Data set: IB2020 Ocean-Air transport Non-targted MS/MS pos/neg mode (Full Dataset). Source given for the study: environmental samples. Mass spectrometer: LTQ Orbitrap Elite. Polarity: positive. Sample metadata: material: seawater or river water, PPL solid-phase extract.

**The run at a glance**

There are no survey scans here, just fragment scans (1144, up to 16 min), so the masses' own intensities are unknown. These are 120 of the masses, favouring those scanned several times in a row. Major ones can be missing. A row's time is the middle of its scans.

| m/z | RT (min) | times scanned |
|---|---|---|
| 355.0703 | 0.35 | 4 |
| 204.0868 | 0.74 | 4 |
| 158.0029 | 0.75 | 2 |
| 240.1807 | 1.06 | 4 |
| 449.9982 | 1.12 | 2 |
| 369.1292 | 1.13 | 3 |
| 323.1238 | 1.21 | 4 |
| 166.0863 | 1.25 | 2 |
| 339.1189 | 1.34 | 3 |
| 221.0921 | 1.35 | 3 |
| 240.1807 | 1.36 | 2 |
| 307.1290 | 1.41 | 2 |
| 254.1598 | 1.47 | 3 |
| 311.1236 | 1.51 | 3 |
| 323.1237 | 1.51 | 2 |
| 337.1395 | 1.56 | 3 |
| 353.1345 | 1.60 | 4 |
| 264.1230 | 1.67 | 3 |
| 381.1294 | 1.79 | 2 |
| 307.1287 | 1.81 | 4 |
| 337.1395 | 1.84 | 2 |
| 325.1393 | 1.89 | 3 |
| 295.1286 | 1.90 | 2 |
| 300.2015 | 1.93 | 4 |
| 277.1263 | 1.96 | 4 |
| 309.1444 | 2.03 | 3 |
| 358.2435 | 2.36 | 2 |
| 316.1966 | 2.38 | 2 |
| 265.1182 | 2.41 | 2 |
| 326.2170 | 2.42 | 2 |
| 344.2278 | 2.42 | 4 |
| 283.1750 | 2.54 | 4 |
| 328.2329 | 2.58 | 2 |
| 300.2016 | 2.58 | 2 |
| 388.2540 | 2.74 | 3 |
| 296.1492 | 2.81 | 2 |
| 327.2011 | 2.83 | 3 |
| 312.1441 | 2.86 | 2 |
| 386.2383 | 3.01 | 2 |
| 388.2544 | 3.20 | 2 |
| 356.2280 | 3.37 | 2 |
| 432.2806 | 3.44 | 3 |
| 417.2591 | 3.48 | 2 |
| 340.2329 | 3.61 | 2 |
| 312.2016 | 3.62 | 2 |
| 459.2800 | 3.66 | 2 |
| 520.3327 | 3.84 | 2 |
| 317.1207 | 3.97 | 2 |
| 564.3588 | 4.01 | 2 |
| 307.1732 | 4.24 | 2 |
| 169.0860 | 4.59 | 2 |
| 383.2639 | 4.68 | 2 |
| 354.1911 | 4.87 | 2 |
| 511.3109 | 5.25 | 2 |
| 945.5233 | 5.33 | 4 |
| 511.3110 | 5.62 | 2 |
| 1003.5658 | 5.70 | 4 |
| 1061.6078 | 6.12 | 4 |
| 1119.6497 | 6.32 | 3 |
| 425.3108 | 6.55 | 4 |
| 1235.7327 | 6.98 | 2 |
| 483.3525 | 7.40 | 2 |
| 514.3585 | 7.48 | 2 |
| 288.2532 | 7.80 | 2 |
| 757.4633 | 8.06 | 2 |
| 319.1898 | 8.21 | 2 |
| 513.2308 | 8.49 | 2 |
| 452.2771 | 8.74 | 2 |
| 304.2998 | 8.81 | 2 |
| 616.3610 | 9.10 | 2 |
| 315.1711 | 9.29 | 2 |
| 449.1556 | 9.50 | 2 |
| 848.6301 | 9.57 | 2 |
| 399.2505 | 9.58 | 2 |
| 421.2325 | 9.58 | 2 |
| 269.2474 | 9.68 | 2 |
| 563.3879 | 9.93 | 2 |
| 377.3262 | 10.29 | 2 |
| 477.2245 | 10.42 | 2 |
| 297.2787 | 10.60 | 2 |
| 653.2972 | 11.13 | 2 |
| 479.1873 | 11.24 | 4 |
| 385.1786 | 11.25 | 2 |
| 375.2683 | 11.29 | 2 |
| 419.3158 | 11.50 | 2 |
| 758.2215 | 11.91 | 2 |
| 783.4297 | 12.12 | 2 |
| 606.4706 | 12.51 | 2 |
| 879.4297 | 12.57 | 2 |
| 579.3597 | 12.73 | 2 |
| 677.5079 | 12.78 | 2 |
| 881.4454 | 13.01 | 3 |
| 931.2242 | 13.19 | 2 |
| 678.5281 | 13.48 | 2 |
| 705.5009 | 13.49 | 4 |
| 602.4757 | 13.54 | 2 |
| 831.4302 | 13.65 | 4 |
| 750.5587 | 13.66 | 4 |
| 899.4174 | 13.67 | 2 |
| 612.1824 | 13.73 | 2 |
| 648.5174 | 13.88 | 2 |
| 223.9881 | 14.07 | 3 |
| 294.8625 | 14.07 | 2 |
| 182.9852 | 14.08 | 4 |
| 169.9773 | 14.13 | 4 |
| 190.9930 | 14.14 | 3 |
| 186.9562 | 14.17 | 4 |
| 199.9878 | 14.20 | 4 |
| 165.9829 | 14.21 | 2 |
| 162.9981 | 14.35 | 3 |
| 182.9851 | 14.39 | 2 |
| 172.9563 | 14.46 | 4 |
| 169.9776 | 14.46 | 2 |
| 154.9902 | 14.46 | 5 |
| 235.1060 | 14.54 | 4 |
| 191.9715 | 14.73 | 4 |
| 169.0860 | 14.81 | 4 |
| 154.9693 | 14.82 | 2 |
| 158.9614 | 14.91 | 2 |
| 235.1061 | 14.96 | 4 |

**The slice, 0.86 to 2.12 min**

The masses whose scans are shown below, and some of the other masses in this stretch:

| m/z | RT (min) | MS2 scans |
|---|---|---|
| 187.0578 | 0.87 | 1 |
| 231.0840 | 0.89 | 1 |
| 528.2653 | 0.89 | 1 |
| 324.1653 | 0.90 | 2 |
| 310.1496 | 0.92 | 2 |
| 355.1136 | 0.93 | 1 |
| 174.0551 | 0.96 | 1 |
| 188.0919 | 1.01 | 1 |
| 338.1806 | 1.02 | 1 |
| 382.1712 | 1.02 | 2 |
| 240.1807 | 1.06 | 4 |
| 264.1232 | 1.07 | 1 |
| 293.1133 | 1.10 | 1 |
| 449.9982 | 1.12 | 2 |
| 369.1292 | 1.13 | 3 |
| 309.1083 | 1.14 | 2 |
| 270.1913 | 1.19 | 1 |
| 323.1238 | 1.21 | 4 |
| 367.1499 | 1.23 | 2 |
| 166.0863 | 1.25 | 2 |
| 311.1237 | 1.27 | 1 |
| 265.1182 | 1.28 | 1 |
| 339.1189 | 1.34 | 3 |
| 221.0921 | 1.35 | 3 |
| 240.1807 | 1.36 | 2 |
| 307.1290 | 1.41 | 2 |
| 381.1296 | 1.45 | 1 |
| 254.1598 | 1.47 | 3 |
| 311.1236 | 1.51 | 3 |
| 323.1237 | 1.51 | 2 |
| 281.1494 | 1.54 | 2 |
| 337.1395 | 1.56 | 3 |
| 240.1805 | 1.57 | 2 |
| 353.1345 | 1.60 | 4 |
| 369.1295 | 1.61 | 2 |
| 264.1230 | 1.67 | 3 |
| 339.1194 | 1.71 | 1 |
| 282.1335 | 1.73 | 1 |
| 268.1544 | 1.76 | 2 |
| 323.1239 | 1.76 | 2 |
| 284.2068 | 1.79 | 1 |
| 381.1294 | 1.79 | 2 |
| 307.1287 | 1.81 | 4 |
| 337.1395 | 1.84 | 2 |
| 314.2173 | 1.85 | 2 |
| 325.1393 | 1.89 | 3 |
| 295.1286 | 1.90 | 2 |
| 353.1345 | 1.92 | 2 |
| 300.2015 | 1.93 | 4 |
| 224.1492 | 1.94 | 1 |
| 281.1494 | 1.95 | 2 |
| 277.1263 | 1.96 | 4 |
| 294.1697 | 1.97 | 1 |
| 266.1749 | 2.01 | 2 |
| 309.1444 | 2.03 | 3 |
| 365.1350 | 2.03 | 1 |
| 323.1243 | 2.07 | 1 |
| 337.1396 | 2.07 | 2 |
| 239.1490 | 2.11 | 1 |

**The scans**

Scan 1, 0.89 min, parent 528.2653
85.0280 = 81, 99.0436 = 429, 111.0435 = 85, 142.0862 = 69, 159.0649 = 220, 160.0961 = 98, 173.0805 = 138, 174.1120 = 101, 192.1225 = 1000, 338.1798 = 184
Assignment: Ion C22H42NO13+, likely [M+H]+ of C22H41NO13; structure open.
Assigned peaks:
- 338.1798 C14H28NO8+
- 192.1225 C8H18NO4+
- 174.1120 C8H16NO3+
- 173.0805 C8H13O4+
- 160.0961 C7H14NO3+
- 159.0649 C7H11O4+
- 142.0862 C7H12NO2+
- 111.0435 C6H7O2+
- 99.0436 C5H7O2+
- 85.0280 C4H5O2+

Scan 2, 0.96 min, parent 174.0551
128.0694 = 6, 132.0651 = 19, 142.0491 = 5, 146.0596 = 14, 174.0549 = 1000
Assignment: Composition C10H8NO2+; not identified further. A better scan would help confirm this.

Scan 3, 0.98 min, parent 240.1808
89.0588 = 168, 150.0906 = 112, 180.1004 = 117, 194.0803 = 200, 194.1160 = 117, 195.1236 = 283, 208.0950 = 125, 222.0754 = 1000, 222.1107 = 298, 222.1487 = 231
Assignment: Composition C10H26NO5+; not identified further. A better scan would help confirm this.

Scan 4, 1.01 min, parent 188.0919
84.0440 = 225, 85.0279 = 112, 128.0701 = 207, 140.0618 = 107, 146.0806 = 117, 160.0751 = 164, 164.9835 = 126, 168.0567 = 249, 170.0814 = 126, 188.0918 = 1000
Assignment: Composition C8H14NO4+; not identified further.
Assigned peaks:
- 188.0918 C8H14NO4+ precursor
- 170.0814 C8H12NO3+
- 146.0806 C6H12NO3+
- 128.0701 C6H10NO2+
- 85.0279 C4H5O2+
- 84.0440 C4H6NO+

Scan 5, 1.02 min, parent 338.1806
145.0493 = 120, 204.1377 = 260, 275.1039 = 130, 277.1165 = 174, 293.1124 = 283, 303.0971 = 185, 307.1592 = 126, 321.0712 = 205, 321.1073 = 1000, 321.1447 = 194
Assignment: Composition C14H28NO8+; not identified further. A better scan would help confirm this. Much of the strong signal is not assigned to this ion.

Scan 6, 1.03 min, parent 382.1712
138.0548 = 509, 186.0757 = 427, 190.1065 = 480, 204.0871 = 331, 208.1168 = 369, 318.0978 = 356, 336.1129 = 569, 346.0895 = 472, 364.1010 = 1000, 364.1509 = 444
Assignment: Tentative composition C15H28NO10+.

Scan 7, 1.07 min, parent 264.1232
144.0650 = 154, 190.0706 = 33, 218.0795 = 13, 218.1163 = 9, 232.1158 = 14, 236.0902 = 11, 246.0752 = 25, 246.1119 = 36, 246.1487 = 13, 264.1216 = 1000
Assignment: Ion C14H18NO4+, likely [M+H]+ of C14H17NO4; structure open.
Assigned peaks:
- 264.1216 C14H18NO4+ precursor
- 246.1119 C14H16NO3+
- 236.0902 C12H14NO4+
- 218.1163 C13H16NO2+
- 218.0795 C12H12NO3+
- 144.0650 C6H10NO3+
Possible structures for C14H17NO4 [M+H]+ (probability):
- 31% 2-morpholin-4-yl-4-oxo-4-phenylbutanoic acid, O=C(CC(C(=O)O)N1CCOCC1)c1ccccc1
- 69% none of these

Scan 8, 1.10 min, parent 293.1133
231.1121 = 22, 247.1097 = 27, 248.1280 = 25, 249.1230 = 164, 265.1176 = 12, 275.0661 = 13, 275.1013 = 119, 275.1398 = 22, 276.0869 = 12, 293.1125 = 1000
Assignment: Composition C14H17N2O5+; not identified further.
Assigned peaks:
- 293.1125 C14H17N2O5+ precursor
- 275.1013 C14H15N2O4+
- 265.1176 C13H17N2O4+
- 249.1230 C13H17N2O3+
- 231.1121 C13H15N2O2+

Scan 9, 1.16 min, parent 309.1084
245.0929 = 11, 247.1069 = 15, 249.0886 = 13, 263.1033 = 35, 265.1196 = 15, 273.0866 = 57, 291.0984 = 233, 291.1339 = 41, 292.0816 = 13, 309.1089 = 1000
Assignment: Composition C14H17N2O6+; not identified further. A better scan would help confirm this.

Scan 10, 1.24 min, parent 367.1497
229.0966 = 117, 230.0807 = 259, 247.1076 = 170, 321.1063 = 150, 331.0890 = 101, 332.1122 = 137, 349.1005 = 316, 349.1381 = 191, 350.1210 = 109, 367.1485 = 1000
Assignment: Composition C17H23N2O7+; not identified further.
Assigned peaks:
- 367.1485 C17H23N2O7+ precursor
- 349.1381 C17H21N2O6+
- 332.1122 C17H18NO6+
- 321.1063 C15H17N2O6+
- 247.1076 C13H15N2O3+
- 230.0807 C13H12NO3+
- 229.0966 C13H13N2O2+

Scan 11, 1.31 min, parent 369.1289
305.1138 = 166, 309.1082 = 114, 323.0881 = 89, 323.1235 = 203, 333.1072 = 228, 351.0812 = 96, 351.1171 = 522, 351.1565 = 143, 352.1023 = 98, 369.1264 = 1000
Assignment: Mass differences fit NH3 to 352.1023, H2O to 351.1171, 2 H2O to 333.1072, CH2O2 to 323.1235. No formula scored well. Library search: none.

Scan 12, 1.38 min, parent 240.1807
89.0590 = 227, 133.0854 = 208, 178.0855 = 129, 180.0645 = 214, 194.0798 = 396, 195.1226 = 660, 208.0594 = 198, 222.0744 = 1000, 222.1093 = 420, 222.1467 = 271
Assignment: Composition C10H26NO5+; not identified further. A better scan would help confirm this.

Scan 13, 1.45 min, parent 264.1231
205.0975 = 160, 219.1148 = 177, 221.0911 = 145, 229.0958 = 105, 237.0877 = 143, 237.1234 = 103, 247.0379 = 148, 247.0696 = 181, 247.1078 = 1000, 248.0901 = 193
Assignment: Probably not a sample metabolite as such: calcium adduct ion, CaC9H21N4ONa+.

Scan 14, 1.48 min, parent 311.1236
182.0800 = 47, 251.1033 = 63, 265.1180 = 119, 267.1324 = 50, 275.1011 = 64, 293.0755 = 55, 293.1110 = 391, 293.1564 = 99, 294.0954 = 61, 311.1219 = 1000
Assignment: Composition C14H19N2O6+; not identified further.

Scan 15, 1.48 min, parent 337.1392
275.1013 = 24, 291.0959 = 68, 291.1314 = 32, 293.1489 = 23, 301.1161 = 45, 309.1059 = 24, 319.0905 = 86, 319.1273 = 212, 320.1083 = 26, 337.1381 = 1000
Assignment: Tentative composition C16H21N2O6+.
Assigned peaks:
- 337.1381 C16H21N2O6+ precursor
- 319.1273 C16H19N2O5+
- 293.1489 C15H21N2O4+
- 291.0959 C14H15N2O5+
- 275.1013 C14H15N2O4+

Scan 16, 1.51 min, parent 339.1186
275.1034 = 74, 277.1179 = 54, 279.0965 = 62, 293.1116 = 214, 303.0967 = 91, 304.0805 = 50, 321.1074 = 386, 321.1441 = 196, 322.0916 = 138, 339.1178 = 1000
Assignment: Ion C15H19N2O7+, likely [M+H]+ of C15H18N2O7; structure open.
Assigned peaks:
- 339.1178 C15H19N2O7+ precursor
- 322.0916 C15H16NO7+
- 321.1074 C15H17N2O6+
- 304.0805 C15H14NO6+
- 303.0967 C15H15N2O5+
- 293.1116 C14H17N2O5+
- 279.0965 C13H15N2O5+
- 277.1179 C14H17N2O4+

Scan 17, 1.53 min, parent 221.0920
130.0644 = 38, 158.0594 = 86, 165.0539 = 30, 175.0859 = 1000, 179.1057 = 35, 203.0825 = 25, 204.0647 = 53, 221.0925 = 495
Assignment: Tentatively Oxindolylalanine, NC(CC1C(=O)Nc2ccccc21)C(=O)O (C11H12N2O3, [M+H]+).
Assigned peaks:
- 221.0925 C11H13N2O3+ precursor
- 204.0647 C11H10NO3+
- 175.0859 C10H11N2O+
- 158.0594 C10H8NO+
Possible structures for C11H12N2O3 [M+H]+ (probability):
- 63% Oxindolylalanine, NC(CC1C(=O)Nc2ccccc21)C(=O)O
- 4% O=C(O)C1CC2c3ccccc3NOC2N1
- 4% 2-(3-amino-2-oxo-3,4-dihydro-1H-quinolin-4-yl)acetic acid, NC1C(=O)Nc2ccccc2C1CC(=O)O
- 3% O=C(O)C1CC2(O)c3ccccc3NC2N1
- 26% none of these

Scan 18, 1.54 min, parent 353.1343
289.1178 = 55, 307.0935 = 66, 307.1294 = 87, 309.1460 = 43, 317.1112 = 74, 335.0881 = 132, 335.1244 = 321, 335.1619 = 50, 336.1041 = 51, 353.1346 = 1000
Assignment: Tentative composition C16H21N2O7+. A better scan would help confirm this.

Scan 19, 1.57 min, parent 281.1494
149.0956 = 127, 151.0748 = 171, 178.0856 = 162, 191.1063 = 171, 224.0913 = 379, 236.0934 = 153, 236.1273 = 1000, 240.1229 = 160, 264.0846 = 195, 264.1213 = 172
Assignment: Composition C14H21N2O4+; not identified further. A better scan would help confirm this.
Assigned peaks:
- 264.1213 C14H18NO4+
- 240.1229 C12H18NO4+
- 236.1273 C13H18NO3+
- 224.0913 C11H14NO4+
- 191.1063 C12H15O2+
- 178.0856 C10H12NO2+
- 151.0748 C9H11O2+
- 149.0956 C10H13O+

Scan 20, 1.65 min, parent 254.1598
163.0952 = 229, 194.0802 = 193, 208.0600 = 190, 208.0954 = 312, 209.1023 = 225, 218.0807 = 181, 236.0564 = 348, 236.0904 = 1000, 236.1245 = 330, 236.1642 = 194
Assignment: Composition C10H24NO6+; not identified further. A better scan would help confirm this.

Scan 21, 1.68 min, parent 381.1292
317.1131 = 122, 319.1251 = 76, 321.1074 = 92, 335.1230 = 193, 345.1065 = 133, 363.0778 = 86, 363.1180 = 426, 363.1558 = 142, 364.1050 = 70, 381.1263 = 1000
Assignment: Likely metal adduct ion.

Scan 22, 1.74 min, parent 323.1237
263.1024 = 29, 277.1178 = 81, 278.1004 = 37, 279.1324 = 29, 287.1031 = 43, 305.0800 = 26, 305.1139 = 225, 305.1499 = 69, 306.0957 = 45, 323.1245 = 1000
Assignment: Composition C15H19N2O6+; not identified further.

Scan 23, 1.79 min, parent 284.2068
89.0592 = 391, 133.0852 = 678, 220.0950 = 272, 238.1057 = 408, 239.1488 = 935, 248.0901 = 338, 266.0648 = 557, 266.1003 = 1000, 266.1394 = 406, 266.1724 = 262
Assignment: Tentative composition C12H30NO6+.

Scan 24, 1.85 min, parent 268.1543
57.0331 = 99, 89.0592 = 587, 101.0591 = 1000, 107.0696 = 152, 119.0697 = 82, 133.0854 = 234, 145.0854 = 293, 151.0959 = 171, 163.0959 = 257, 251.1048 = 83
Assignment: Tentative composition C14H22NO4+.
Assigned peaks:
- 163.0959 C7H15O4+
- 151.0959 C6H15O4+
- 145.0854 C7H13O3+
- 119.0697 C5H11O3+
- 107.0696 C4H11O3+
- 101.0591 C5H9O2+
- 57.0331 C3H5O+

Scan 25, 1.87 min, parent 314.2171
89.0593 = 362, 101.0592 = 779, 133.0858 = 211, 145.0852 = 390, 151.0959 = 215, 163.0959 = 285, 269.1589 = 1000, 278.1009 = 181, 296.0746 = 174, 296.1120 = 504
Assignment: Ion C13H32NO7+, likely [M+NH4]+ of C13H28O7; structure open.
Assigned peaks:
- 269.1589 C11H25O7+
- 163.0959 C7H15O4+
- 151.0959 C6H15O4+
- 145.0852 C7H13O3+
- 133.0858 C6H13O3+
- 101.0592 C5H9O2+
- 89.0593 C4H9O2+

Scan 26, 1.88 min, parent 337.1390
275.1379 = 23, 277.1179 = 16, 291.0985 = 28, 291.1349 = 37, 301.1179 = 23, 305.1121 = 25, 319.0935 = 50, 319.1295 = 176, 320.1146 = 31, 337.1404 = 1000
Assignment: Mass differences fit CH4O to 305.1121, 2 H2O to 301.1179. No formula scored well. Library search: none.

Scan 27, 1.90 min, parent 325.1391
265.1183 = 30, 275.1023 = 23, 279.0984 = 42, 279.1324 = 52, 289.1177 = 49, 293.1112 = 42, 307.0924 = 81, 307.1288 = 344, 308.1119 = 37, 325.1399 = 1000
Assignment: Ion C15H21N2O6+, likely [M+H]+ of C15H20N2O6; structure open.
Assigned peaks:
- 325.1399 C15H21N2O6+ precursor
- 308.1119 C15H18NO6+
- 307.1288 C15H19N2O5+
- 289.1177 C15H17N2O4+
- 279.1324 C14H19N2O4+
- 275.1023 C14H15N2O4+
- 265.1183 C13H17N2O4+

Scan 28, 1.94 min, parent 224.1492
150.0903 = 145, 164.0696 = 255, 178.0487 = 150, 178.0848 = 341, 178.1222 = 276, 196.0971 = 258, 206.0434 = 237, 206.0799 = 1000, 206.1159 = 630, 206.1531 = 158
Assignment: No formula scored well. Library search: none.

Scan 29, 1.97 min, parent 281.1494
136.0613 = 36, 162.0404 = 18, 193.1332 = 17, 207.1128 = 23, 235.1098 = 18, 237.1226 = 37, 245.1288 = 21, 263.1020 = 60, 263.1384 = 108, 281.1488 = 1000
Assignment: Composition C14H21N2O4+; not identified further. A better scan would help confirm this.

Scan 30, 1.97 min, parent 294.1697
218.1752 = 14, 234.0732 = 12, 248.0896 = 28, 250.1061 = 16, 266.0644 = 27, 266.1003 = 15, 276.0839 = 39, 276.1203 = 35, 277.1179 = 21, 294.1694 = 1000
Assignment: Tentative composition C16H24NO4+. A better scan would help confirm this.

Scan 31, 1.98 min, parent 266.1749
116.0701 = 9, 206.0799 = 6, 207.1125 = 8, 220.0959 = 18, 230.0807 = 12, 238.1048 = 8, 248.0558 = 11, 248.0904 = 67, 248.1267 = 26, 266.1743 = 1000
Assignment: Tentative composition C15H24NO3+. A better scan would help confirm this.

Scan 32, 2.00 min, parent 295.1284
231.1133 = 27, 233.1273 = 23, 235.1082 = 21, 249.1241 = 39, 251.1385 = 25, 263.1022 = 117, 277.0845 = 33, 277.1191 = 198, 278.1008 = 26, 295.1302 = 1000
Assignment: Mass differences fit NH3 to 278.1008, CH4O to 263.1022, CO2 to 251.1385. No formula scored well. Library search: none.

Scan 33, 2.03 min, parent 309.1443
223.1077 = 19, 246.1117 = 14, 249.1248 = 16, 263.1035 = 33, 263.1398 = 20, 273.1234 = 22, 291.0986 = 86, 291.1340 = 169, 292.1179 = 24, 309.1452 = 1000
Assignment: Composition C15H21N2O5+; not identified further.

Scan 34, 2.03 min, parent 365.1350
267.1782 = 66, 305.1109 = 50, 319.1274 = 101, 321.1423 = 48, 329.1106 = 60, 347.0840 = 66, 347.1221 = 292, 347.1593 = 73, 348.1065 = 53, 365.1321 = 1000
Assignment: Tentative composition C17H21N2O7+. A better scan would help confirm this.
Assigned peaks:
- 365.1321 C17H21N2O7+ precursor
- 348.1065 C17H18NO7+
- 347.1221 C17H19N2O6+
- 319.1274 C16H19N2O5+

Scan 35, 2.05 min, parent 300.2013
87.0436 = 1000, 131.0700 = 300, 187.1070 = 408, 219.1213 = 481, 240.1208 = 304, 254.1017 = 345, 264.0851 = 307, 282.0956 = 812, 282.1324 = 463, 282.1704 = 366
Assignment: Tentative composition C12H30NO7+. A better scan would help confirm this.

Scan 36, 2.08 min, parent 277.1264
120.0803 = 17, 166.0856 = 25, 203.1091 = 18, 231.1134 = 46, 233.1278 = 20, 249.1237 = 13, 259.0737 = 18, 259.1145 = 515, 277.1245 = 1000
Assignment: Mass differences fit H2O to 259.1145. Ranked ion formulas (unconfirmed): C16H21O2S+ 0.24. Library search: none.

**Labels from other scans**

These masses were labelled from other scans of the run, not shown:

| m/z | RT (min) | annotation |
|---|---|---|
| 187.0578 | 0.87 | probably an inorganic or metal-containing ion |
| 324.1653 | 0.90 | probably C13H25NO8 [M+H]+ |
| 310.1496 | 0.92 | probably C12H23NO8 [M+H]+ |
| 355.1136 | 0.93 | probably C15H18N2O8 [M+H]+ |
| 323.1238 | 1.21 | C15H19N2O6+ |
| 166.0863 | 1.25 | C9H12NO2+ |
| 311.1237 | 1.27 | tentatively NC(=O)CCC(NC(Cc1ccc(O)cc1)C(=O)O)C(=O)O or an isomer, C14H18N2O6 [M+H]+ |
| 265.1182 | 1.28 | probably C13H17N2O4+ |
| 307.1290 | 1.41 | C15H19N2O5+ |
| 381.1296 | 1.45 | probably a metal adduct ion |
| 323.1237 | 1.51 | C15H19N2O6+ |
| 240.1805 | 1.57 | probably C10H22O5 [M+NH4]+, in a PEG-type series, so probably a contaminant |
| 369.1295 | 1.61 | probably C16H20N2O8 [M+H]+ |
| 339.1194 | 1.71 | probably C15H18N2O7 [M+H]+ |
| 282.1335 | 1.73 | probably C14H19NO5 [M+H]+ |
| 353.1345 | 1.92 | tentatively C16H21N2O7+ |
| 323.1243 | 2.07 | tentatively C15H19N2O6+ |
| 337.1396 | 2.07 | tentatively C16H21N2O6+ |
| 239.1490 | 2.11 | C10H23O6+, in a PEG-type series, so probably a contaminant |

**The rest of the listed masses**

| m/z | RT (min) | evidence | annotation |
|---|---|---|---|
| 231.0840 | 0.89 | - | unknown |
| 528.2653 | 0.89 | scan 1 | probably C22H41NO13 [M+H]+ |
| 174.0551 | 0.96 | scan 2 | probably C10H8NO2+ |
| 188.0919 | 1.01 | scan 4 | C8H14NO4+ |
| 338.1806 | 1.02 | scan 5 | probably C14H28NO8+ (the spectrum may be mixed) |
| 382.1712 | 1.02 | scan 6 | tentatively C15H28NO10+ |
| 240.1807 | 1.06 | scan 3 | probably C10H26NO5+ |
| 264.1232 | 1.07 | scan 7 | probably C14H17NO4 [M+H]+ |
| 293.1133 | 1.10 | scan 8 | C14H17N2O5+ |
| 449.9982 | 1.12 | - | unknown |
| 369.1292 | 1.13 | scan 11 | unknown |
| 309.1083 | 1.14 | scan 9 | probably C14H17N2O6+ |
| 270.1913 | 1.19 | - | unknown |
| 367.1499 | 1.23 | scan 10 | C17H23N2O7+ |
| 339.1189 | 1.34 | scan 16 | probably C15H18N2O7 [M+H]+ |
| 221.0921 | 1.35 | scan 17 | tentatively Oxindolylalanine, C11H12N2O3 [M+H]+ |
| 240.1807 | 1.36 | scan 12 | probably C10H26NO5+, in a PEG-type series, so probably a contaminant |
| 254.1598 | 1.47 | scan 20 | probably C10H24NO6+ |
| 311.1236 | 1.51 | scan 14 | probably C14H19N2O6+ |
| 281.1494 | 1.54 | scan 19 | probably C14H21N2O4+ |
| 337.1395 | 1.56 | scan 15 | tentatively C16H21N2O6+ |
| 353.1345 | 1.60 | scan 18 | tentatively C16H21N2O7+ |
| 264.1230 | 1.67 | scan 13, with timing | probably [M+H-H2O]+ of the molecule that gives 282.1335 (C14H19NO5) |
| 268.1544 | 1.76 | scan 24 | tentatively C14H22NO4+ |
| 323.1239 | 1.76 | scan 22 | probably C15H19N2O6+ |
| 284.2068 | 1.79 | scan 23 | tentatively C12H30NO6+, in a PEG-type series, so probably a contaminant |
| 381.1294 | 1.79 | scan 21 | probably a metal adduct ion |
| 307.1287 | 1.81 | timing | probably [M+H-H2O]+ of the molecule that gives 325.1393 (C15H20N2O6) |
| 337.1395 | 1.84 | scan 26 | unknown |
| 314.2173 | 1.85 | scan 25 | probably C13H28O7 [M+NH4]+ |
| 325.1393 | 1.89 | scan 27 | probably C15H20N2O6 [M+H]+ |
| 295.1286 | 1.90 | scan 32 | unknown |
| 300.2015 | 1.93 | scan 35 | tentatively C12H30NO7+, in a PEG-type series, so probably a contaminant |
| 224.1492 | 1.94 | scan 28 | unknown |
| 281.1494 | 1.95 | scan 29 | probably C14H21N2O4+ |
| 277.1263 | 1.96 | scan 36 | unknown |
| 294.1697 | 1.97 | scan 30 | tentatively C16H24NO4+ |
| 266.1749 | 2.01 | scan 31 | tentatively C15H24NO3+ |
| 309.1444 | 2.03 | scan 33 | probably C15H21N2O5+ |
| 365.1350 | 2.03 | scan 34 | tentatively C17H21N2O7+ |

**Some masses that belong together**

- At 1.73 min, 2 masses probably come from one molecule, C14H19NO5: 282.1335 [M+H]+ and 264.1230 [M+H-H2O]+.
- At 1.89 min, 2 masses probably come from one molecule, C15H20N2O6: 325.1393 [M+H]+ and 307.1287 [M+H-H2O]+.